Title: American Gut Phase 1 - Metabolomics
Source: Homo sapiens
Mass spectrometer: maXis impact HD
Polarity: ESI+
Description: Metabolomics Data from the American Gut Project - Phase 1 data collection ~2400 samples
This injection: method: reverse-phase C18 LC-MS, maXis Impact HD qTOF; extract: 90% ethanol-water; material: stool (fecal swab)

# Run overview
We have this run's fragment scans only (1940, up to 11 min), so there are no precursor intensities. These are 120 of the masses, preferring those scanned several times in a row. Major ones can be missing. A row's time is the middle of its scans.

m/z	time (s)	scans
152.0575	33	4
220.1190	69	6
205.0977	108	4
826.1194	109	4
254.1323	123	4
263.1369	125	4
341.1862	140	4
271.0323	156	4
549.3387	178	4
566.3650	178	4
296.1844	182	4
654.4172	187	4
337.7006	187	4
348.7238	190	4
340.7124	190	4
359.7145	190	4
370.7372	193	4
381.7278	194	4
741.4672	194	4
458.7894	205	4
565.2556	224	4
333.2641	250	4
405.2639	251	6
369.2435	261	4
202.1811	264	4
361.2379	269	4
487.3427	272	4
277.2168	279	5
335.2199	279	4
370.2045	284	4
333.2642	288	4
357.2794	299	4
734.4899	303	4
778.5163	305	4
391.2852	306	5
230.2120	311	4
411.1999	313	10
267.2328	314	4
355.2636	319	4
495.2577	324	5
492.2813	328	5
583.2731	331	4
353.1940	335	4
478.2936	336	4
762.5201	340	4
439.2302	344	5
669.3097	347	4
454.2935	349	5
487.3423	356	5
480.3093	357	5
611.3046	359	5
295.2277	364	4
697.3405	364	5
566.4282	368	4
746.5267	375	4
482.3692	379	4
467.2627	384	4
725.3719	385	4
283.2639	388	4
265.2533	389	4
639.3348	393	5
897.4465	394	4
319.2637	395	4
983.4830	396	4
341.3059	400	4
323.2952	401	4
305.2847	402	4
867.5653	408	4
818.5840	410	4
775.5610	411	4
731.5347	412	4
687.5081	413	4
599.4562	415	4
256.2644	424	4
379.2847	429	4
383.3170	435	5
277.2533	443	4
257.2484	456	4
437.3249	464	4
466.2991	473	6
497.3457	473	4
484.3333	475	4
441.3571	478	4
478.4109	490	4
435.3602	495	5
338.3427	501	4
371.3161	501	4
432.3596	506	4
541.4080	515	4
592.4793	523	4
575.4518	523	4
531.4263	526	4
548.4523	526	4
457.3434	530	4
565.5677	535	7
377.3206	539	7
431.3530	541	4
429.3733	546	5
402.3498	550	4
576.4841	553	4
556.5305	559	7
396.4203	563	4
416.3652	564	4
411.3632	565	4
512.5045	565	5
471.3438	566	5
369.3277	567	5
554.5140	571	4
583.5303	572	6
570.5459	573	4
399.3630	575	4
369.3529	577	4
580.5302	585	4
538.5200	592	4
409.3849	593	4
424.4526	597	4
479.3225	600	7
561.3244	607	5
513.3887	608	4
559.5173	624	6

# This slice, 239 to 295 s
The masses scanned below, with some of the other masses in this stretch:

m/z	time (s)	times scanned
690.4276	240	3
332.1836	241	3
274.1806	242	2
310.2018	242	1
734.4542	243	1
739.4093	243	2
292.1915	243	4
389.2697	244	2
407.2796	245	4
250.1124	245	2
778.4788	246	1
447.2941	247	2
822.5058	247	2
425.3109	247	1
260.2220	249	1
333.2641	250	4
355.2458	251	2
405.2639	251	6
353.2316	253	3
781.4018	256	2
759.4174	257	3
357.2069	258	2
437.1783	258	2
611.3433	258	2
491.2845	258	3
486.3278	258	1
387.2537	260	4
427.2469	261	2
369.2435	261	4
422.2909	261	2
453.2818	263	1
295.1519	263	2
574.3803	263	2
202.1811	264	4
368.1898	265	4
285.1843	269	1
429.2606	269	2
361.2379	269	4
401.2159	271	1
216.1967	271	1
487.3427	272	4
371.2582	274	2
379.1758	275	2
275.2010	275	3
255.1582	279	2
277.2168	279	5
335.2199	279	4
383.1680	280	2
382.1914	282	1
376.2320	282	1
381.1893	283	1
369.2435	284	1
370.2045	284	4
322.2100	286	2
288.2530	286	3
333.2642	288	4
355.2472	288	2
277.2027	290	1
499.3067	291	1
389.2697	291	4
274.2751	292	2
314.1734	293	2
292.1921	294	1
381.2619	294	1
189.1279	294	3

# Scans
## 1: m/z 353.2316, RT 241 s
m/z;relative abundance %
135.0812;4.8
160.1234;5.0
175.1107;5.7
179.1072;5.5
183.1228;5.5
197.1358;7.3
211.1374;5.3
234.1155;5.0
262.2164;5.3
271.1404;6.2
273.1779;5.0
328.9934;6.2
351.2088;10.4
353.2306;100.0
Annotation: Best ion formula, uncertain: C18H34NaO5+. Another ion of the same compound would help confirm this.

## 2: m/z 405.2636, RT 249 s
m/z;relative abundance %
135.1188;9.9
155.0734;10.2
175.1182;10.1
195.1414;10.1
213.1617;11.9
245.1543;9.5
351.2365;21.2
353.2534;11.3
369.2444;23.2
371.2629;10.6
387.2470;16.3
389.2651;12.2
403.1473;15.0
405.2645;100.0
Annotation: Best ion formula, uncertain: C24H37O5+.

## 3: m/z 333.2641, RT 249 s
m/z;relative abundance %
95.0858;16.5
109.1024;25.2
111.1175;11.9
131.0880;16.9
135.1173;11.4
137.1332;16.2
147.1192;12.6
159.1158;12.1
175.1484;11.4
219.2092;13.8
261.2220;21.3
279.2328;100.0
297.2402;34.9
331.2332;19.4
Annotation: C18H37O5+; most likely C18H36O5 as [M+H]+. No structure assigned. Class: Fatty Acyls.
Peaks: m/z 279.2328 C18H31O2+ loss of 3 H2O; m/z 261.2220 C18H29O+; m/z 175.1484 C13H19+; m/z 137.1332 C10H17+; m/z 135.1173 C10H15+; m/z 111.1175 C8H15+; m/z 109.1024 C8H13+; m/z 95.0858 C7H11+
Ranked candidates for C18H36O5 [M+H]+: Isophloionolic acid, O=C(O)CCCCCCCC(O)C(O)CCCCCCCCO 0.10; 9,10,12-trihydroxyoctadecanoic acid, CCCCCCC(O)CC(O)C(O)CCCCCCCC(=O)O 0.08; 9,10,13-trihydroxystearic acid, CCCCCC(O)CCC(O)C(O)CCCCCCCC(=O)O 0.06; other 0.76

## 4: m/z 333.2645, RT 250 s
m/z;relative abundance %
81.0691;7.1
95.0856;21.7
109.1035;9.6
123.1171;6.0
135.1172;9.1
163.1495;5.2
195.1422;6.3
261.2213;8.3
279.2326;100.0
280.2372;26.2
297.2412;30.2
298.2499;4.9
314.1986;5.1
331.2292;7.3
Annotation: C18H37O5+; most likely C18H36O5 as [M+H]+. No structure assigned. A better scan would help confirm this.
Peaks: m/z 279.2326 C18H31O2+ loss of 3 H2O; m/z 261.2213 C18H29O+; m/z 163.1495 C12H19+; m/z 135.1172 C10H15+; m/z 123.1171 C9H15+; m/z 95.0856 C7H11+

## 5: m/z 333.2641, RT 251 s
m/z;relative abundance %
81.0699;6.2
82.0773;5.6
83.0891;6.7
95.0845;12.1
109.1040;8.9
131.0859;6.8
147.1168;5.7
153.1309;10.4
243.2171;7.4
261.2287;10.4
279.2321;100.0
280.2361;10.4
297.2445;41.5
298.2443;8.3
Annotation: The ion is C18H37O5+. A better scan would help confirm this.
Peaks: m/z 297.2445 C18H33O3+ loss of 2 H2O; m/z 279.2321 C18H31O2+ loss of 3 H2O; m/z 147.1168 C11H15+; m/z 131.0859 C10H11+; m/z 81.0699 C6H9+
Ranked candidates for C18H36O5 [M+H]+: Isophloionolic acid, O=C(O)CCCCCCCC(O)C(O)CCCCCCCCO 0.13; 9,10,12-trihydroxyoctadecanoic acid, CCCCCCC(O)CC(O)C(O)CCCCCCCC(=O)O 0.04; other 0.83

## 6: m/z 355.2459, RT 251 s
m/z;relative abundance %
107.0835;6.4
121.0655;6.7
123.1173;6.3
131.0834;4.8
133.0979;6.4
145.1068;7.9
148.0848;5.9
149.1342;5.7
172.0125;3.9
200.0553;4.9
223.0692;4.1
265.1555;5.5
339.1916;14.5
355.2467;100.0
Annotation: Elutes with scan 3, and the two masses fit one molecule, C18H36O5, as [M+H]+ there and [M+Na]+ here. So this ion is probably C18H36NaO5+.

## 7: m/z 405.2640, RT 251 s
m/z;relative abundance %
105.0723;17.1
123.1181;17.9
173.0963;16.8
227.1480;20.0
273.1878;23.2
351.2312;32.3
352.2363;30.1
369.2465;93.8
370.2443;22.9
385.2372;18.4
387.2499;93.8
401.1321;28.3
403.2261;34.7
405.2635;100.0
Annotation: The ion is C24H37O5+.

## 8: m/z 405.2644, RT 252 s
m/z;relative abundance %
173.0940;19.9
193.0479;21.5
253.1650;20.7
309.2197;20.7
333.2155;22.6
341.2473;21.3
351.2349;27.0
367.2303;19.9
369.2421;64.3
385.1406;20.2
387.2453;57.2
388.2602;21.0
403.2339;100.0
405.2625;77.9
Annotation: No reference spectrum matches. Formula: undetermined.

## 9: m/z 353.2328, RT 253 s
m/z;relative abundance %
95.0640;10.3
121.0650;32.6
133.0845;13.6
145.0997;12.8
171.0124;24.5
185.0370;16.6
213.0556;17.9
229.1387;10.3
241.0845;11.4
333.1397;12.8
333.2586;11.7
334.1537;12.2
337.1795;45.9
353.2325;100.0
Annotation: Best ion formula, uncertain: C20H33O5+. A better scan would help confirm this.

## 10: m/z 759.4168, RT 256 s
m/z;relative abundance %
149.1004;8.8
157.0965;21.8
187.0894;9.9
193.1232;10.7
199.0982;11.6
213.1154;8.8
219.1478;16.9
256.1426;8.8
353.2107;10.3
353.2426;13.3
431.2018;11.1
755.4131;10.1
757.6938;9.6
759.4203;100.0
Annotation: Best ion formula, uncertain: C40H55N8O7+. A better scan would help confirm this.
Peaks: m/z 759.4203 precursor; m/z 353.2426 C15H29N8O2+; m/z 353.2107 C19H25N6O+; m/z 213.1154 C14H15NO+•; m/z 193.1232 C12H17O2+
Ranked candidates for C40H54N8O7 [M+H]+: Unguisin A, CC1NC(=O)CCCNC(=O)C(Cc2c[nH]c3ccccc23)NC(=O)C(C)NC(=O)C(C(C)C)NC(=O)C(Cc2ccccc2)NC(=O)C(C(C)C)NC1=O 0.24; CC(C)CC1NC(=O)CNC(=O)C(Cc2ccccc2)NC(=O)C(Cc2c[nH]c3ccccc23)NC(=O)C(CCCC(N)=O)NC(=O)C(CC(C)C)NC1=O 0.03; other 0.73

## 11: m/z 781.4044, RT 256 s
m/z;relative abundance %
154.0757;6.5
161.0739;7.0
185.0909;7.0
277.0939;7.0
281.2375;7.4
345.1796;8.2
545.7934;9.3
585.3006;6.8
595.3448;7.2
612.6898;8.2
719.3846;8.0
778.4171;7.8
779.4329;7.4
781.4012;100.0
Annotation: Best ion formula, uncertain: C40H54N8NaO7+. Another ion of the same compound would help confirm this.

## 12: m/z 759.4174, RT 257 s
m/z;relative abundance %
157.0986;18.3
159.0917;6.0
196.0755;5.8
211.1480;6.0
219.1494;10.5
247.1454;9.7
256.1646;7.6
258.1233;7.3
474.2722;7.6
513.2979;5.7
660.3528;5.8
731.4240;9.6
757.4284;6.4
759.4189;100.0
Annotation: Best ion formula, uncertain: C40H55N8O7+. A better scan would help confirm this.
Peaks: m/z 759.4189 precursor; m/z 731.4240 C39H55N8O6+ loss of CO; m/z 660.3528 C35H46N7O6+ loss of C5H9NO; m/z 474.2722 C24H36N5O5+; m/z 258.1233 C12H14N6O+•; m/z 256.1646 C10H20N6O2+•; m/z 247.1454 C14H19N2O2+; m/z 219.1494 C13H19N2O+; m/z 211.1480 C16H19+; m/z 159.0917 C10H11N2+; m/z 157.0986 C7H13N2O2+
Ranked candidates for C40H54N8O7 [M+H]+: Unguisin A, CC1NC(=O)CCCNC(=O)C(Cc2c[nH]c3ccccc23)NC(=O)C(C)NC(=O)C(C(C)C)NC(=O)C(Cc2ccccc2)NC(=O)C(C(C)C)NC1=O 0.24; CC(C)CC1NC(=O)CNC(=O)C(Cc2ccccc2)NC(=O)C(Cc2c[nH]c3ccccc23)NC(=O)C(CCCC(N)=O)NC(=O)C(CC(C)C)NC1=O 0.03; other 0.73

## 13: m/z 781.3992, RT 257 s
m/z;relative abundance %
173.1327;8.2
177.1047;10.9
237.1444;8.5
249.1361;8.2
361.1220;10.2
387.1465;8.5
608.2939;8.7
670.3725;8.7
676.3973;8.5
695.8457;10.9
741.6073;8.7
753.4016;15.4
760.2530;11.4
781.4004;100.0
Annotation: Best ion formula, uncertain: C40H54N8NaO7+. Another ion of the same compound would help confirm this.
Peaks: m/z 781.4004 precursor; m/z 608.2939 C29H41N6NaO7+•; m/z 173.1327 C13H17+

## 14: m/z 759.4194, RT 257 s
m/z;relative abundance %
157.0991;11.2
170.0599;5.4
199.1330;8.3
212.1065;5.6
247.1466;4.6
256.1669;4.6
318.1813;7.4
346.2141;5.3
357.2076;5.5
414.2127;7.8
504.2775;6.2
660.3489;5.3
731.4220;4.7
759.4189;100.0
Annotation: C40H55N8O7+; most likely C40H54N8O7 as [M+H]+. No structure assigned.
Peaks: m/z 759.4189 precursor; m/z 346.2141 C19H28N3O3+; m/z 256.1669 C12H22N3O3+; m/z 212.1065 C12H12N4+•; m/z 199.1330 C11H19O3+; m/z 170.0599 C11H8NO+
Ranked candidates for C40H54N8O7 [M+H]+: Unguisin A, CC1NC(=O)CCCNC(=O)C(Cc2c[nH]c3ccccc23)NC(=O)C(C)NC(=O)C(C(C)C)NC(=O)C(Cc2ccccc2)NC(=O)C(C(C)C)NC1=O 0.38; CC(C)CC1NC(=O)CNC(=O)C(Cc2ccccc2)NC(=O)C(Cc2c[nH]c3ccccc23)NC(=O)C(CCCC(N)=O)NC(=O)C(CC(C)C)NC1=O 0.05; CC1NC(=O)CCCNC(=O)C(C(C)C)NC(=O)C(Cc2ccccc2)NC(=O)C(C(C)C)NC(=O)C(C)NC(=O)C(Cc2c[nH]c3ccccc23)NC1=O 0.04; other 0.53

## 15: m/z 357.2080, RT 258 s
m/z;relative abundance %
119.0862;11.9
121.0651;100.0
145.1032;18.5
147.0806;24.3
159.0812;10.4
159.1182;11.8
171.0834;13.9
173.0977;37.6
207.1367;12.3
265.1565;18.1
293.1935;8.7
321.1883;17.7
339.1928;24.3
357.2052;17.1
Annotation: Best ion formula, uncertain: C22H29O4+. Class: Steroids and steroid derivatives.
Peaks: m/z 357.2052 precursor; m/z 159.1182 C12H15+; m/z 159.0812 C11H11O+; m/z 147.0806 C10H11O+; m/z 121.0651 C8H9O+; m/z 119.0862 C9H11+

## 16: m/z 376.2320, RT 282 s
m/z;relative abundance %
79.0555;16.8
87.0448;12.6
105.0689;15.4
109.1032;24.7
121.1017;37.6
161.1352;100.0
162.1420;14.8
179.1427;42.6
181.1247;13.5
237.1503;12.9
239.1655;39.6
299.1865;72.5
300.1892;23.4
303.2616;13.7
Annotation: The ion is C18H34NO7+. A better scan would help confirm this.

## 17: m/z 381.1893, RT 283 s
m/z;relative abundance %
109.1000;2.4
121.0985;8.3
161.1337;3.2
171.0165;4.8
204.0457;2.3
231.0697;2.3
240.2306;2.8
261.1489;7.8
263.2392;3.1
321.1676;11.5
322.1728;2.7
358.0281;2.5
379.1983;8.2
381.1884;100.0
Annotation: Best ion formula, uncertain: C18H30NaO7+.

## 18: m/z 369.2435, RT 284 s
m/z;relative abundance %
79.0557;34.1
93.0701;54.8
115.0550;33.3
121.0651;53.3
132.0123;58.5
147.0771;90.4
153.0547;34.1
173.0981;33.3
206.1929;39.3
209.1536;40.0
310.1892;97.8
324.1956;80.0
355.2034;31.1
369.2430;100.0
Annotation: Best ion formula, uncertain: C24H33O3+. A better scan would help confirm this. Much of the strong signal is not assigned to this ion.

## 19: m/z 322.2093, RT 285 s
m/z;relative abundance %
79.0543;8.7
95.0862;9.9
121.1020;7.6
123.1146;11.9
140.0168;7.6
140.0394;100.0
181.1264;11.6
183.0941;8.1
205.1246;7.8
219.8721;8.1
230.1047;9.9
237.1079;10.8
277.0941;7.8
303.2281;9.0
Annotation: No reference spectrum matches. Formula: undetermined. Small ions: 121.1020 C9H13+, 95.0862 C7H11+, 79.0543 C6H7+.

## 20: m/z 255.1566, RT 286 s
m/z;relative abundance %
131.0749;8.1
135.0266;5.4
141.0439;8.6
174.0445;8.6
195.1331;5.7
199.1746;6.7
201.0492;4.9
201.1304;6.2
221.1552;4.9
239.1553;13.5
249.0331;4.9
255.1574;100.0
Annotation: Best ion formula, uncertain: C12H24NaO4+. A better scan would help confirm this.

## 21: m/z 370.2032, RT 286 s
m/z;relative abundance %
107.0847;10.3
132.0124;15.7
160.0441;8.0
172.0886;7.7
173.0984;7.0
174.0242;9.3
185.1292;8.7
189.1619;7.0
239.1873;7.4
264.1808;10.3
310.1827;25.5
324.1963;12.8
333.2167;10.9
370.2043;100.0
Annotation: Best ion formula, uncertain: C19H32NO4S+. A better scan would help confirm this.

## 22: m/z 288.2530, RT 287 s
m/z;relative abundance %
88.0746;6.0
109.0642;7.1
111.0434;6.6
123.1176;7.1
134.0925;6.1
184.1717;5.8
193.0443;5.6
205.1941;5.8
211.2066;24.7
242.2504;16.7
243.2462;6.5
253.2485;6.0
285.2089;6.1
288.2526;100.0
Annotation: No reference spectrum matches. Formula: undetermined.

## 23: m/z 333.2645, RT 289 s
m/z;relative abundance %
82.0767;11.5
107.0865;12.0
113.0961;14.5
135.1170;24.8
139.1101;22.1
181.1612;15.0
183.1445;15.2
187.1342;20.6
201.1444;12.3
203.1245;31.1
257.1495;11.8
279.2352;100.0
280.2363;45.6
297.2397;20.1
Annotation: Best ion formula, uncertain: C18H37O5+.

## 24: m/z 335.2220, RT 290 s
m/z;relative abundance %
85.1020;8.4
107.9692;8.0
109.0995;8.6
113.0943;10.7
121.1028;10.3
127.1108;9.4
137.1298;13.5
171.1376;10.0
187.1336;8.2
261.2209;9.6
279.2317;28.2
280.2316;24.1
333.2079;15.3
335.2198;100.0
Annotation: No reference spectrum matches. Formula: undetermined. Mass differences fit C2H2O3 to 261.2209. Small ions: 85.1020 C6H13+.

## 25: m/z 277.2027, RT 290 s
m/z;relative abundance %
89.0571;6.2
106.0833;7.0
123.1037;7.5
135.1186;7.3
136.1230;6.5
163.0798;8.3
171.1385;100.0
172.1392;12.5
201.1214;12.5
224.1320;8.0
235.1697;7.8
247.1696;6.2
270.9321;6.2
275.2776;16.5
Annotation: Best ion formula, uncertain: C14H29O5+. A better scan would help confirm this.
Peaks: m/z 171.1385 C10H19O2+

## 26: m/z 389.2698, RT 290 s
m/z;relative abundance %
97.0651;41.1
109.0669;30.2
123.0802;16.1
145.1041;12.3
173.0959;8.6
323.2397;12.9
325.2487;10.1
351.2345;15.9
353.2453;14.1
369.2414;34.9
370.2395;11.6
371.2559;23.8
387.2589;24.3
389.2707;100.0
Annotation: C24H37O4+; most likely C24H36O4 as [M+H]+. No structure assigned.

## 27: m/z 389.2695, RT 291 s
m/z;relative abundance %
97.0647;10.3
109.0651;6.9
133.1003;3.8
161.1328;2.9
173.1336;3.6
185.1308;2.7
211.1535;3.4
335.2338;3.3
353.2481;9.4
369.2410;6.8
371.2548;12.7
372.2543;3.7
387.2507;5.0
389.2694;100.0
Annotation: The ion is C24H37O4+. A better scan would help confirm this.

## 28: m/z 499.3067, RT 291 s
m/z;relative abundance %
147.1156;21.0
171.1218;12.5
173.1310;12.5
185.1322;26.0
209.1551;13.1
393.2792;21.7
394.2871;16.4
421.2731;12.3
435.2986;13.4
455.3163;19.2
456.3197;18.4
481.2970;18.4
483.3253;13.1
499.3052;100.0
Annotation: The ion is C30H43O6+.

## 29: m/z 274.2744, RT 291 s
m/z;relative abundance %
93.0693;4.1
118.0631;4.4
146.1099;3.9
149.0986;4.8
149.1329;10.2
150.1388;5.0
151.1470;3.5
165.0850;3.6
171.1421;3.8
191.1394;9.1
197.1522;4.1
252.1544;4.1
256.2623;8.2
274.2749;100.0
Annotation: Best ion formula, uncertain: C16H36NO2+.

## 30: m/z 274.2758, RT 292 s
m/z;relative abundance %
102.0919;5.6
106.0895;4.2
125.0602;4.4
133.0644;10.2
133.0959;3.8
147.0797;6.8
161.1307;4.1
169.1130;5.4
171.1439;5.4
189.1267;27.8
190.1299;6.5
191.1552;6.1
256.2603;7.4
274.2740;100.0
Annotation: Best ion formula, uncertain: C16H36NO2+. A better scan would help confirm this.

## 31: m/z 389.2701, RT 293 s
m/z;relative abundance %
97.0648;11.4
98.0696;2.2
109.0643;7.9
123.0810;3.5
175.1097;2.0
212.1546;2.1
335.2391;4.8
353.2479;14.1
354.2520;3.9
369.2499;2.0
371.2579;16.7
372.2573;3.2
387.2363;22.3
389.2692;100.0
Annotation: C24H37O4+; most likely C24H36O4 as [M+H]+. No structure assigned. Class: Steroids and steroid derivatives.
Peaks: m/z 389.2692 precursor; m/z 371.2579 C24H35O3+ loss of H2O; m/z 353.2479 C24H33O2+ loss of 2 H2O; m/z 335.2391 C24H31O+ loss of 3 H2O; m/z 123.0810 C8H11O+; m/z 109.0643 C7H9O+; m/z 97.0648 C6H9O+
Ranked candidates: 3,12-Diketocholanic acid, CC(CCC(=O)O)C1CCC2C3CCC4CC(=O)CCC4(C)C3CC(=O)C12C as [M+H]+ 0.25; 7alpha-hydroxy-3-oxochol-4-en-24-oate, CC(CCC(=O)O)C1CCC2C3C(O)CC4=CC(=O)CCC4(C)C3CCC12C as [M+H]+ 0.08; CC(CCC(=O)O)C1CCC2C3C(O)C(O)C4CC(O)CCC4(C)C3CC(O)C12C as [M+H-2H2O]+ 0.06; 6beta-Hydroxy-3-oxochol-4-en-24-oic Acid, CC(CCC(=O)O)C1CCC2C3CC(O)C4=CC(=O)CCC4(C)C3CCC12C as [M+H]+ 0.06; 3beta,7alpha,12alpha-Trihydroxychol-5-en-24-oic Acid, CC(CCC(=O)O)C1CCC2C3C(O)C=C4CC(O)CCC4(C)C3CC(O)C12C as [M+H-H2O]+ 0.04; other 0.51

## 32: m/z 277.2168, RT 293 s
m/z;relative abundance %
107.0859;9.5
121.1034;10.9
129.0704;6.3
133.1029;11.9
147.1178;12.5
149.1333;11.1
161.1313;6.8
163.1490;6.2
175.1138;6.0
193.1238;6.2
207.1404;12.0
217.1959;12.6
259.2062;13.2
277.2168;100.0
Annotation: The ion is C18H29O2+.
Peaks: m/z 277.2168 precursor; m/z 259.2062 C18H27O+ loss of H2O; m/z 217.1959 C16H25+ loss of C2H4O2; m/z 193.1238 C12H17O2+ loss of C6H12; m/z 163.1490 C12H19+; m/z 149.1333 C11H17+; m/z 147.1178 C11H15+; m/z 129.0704 C10H9+; m/z 107.0859 C8H11+

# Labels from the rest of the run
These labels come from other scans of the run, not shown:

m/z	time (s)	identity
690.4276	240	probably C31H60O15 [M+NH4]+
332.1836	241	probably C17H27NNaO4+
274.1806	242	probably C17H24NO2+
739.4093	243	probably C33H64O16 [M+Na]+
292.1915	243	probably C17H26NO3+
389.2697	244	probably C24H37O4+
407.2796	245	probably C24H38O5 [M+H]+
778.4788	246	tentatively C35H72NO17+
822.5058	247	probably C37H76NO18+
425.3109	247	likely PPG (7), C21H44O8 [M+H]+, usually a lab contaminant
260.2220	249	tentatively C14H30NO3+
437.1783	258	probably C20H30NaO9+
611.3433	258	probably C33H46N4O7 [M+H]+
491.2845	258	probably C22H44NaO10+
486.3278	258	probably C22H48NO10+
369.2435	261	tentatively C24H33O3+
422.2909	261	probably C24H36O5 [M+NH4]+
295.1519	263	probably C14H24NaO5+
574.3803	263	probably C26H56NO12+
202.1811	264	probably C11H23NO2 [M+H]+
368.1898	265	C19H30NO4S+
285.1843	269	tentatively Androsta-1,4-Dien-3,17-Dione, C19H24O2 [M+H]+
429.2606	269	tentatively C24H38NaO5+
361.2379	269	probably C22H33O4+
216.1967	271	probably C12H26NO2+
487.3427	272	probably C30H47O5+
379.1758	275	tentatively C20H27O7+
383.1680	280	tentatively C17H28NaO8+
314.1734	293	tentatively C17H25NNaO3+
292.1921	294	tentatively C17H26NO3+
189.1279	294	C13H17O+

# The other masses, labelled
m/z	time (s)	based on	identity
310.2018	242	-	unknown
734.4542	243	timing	probably [M+NH4]+ of the molecule that gives 739.4093 (C33H64O16)
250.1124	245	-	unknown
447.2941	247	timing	probably [M+Na]+ of the molecule that gives 425.3109 (likely PPG (7)), usually a lab contaminant
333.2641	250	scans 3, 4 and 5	probably C18H36O5 [M+H]+
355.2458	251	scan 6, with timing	probably [M+Na]+ of the molecule that gives 333.2641 (C18H36O5)
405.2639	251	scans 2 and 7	tentatively C24H37O5+
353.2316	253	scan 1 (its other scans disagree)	tentatively C18H34NaO5+
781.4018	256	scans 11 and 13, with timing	probably [M+Na]+ of the molecule that gives 759.4174 (C40H54N8O7)
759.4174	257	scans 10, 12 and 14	probably C40H54N8O7 [M+H]+
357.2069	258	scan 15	tentatively C22H29O4+
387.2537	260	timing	probably [M+H-H2O]+ of the molecule that gives 422.2909 (C24H36O5)
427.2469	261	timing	probably [M+Na]+ of the molecule that gives 422.2909 (C24H36O5)
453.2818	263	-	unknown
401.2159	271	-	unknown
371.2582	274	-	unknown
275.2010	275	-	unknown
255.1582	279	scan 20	tentatively C12H24NaO4+
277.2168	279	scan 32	C18H29O2+
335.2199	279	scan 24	unknown
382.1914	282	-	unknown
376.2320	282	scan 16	probably C18H34NO7+
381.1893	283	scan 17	tentatively C18H30NaO7+
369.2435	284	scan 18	tentatively C24H33O3+ (the spectrum may be mixed)
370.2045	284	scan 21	tentatively C19H32NO4S+
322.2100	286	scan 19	unknown
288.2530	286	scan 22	unknown
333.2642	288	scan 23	tentatively C18H37O5+
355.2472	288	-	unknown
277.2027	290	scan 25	tentatively C14H29O5+
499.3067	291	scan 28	probably C30H43O6+
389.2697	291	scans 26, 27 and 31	probably C24H36O4 [M+H]+
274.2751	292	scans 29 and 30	tentatively C16H36NO2+
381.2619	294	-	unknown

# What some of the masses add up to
- At 243 s, 2 masses probably come from one molecule, C33H64O16: 739.4093 [M+Na]+ and 734.4542 [M+NH4]+.
- At 247 s, 2 masses probably come from one molecule, likely PPG (7) (C21H44O8), usually a lab contaminant: 425.3109 [M+H]+ and 447.2941 [M+Na]+.
- At 250 s, 2 masses probably come from one molecule, C18H36O5: 333.2641 [M+H]+ and 355.2458 [M+Na]+.
- At 257 s, 2 masses probably come from one molecule, C40H54N8O7: 759.4174 [M+H]+ and 781.4018 [M+Na]+.
- At 261 s, 3 masses probably come from one molecule, C24H36O5: 422.2909 [M+NH4]+, 427.2469 [M+Na]+ and 387.2537 [M+H-H2O]+.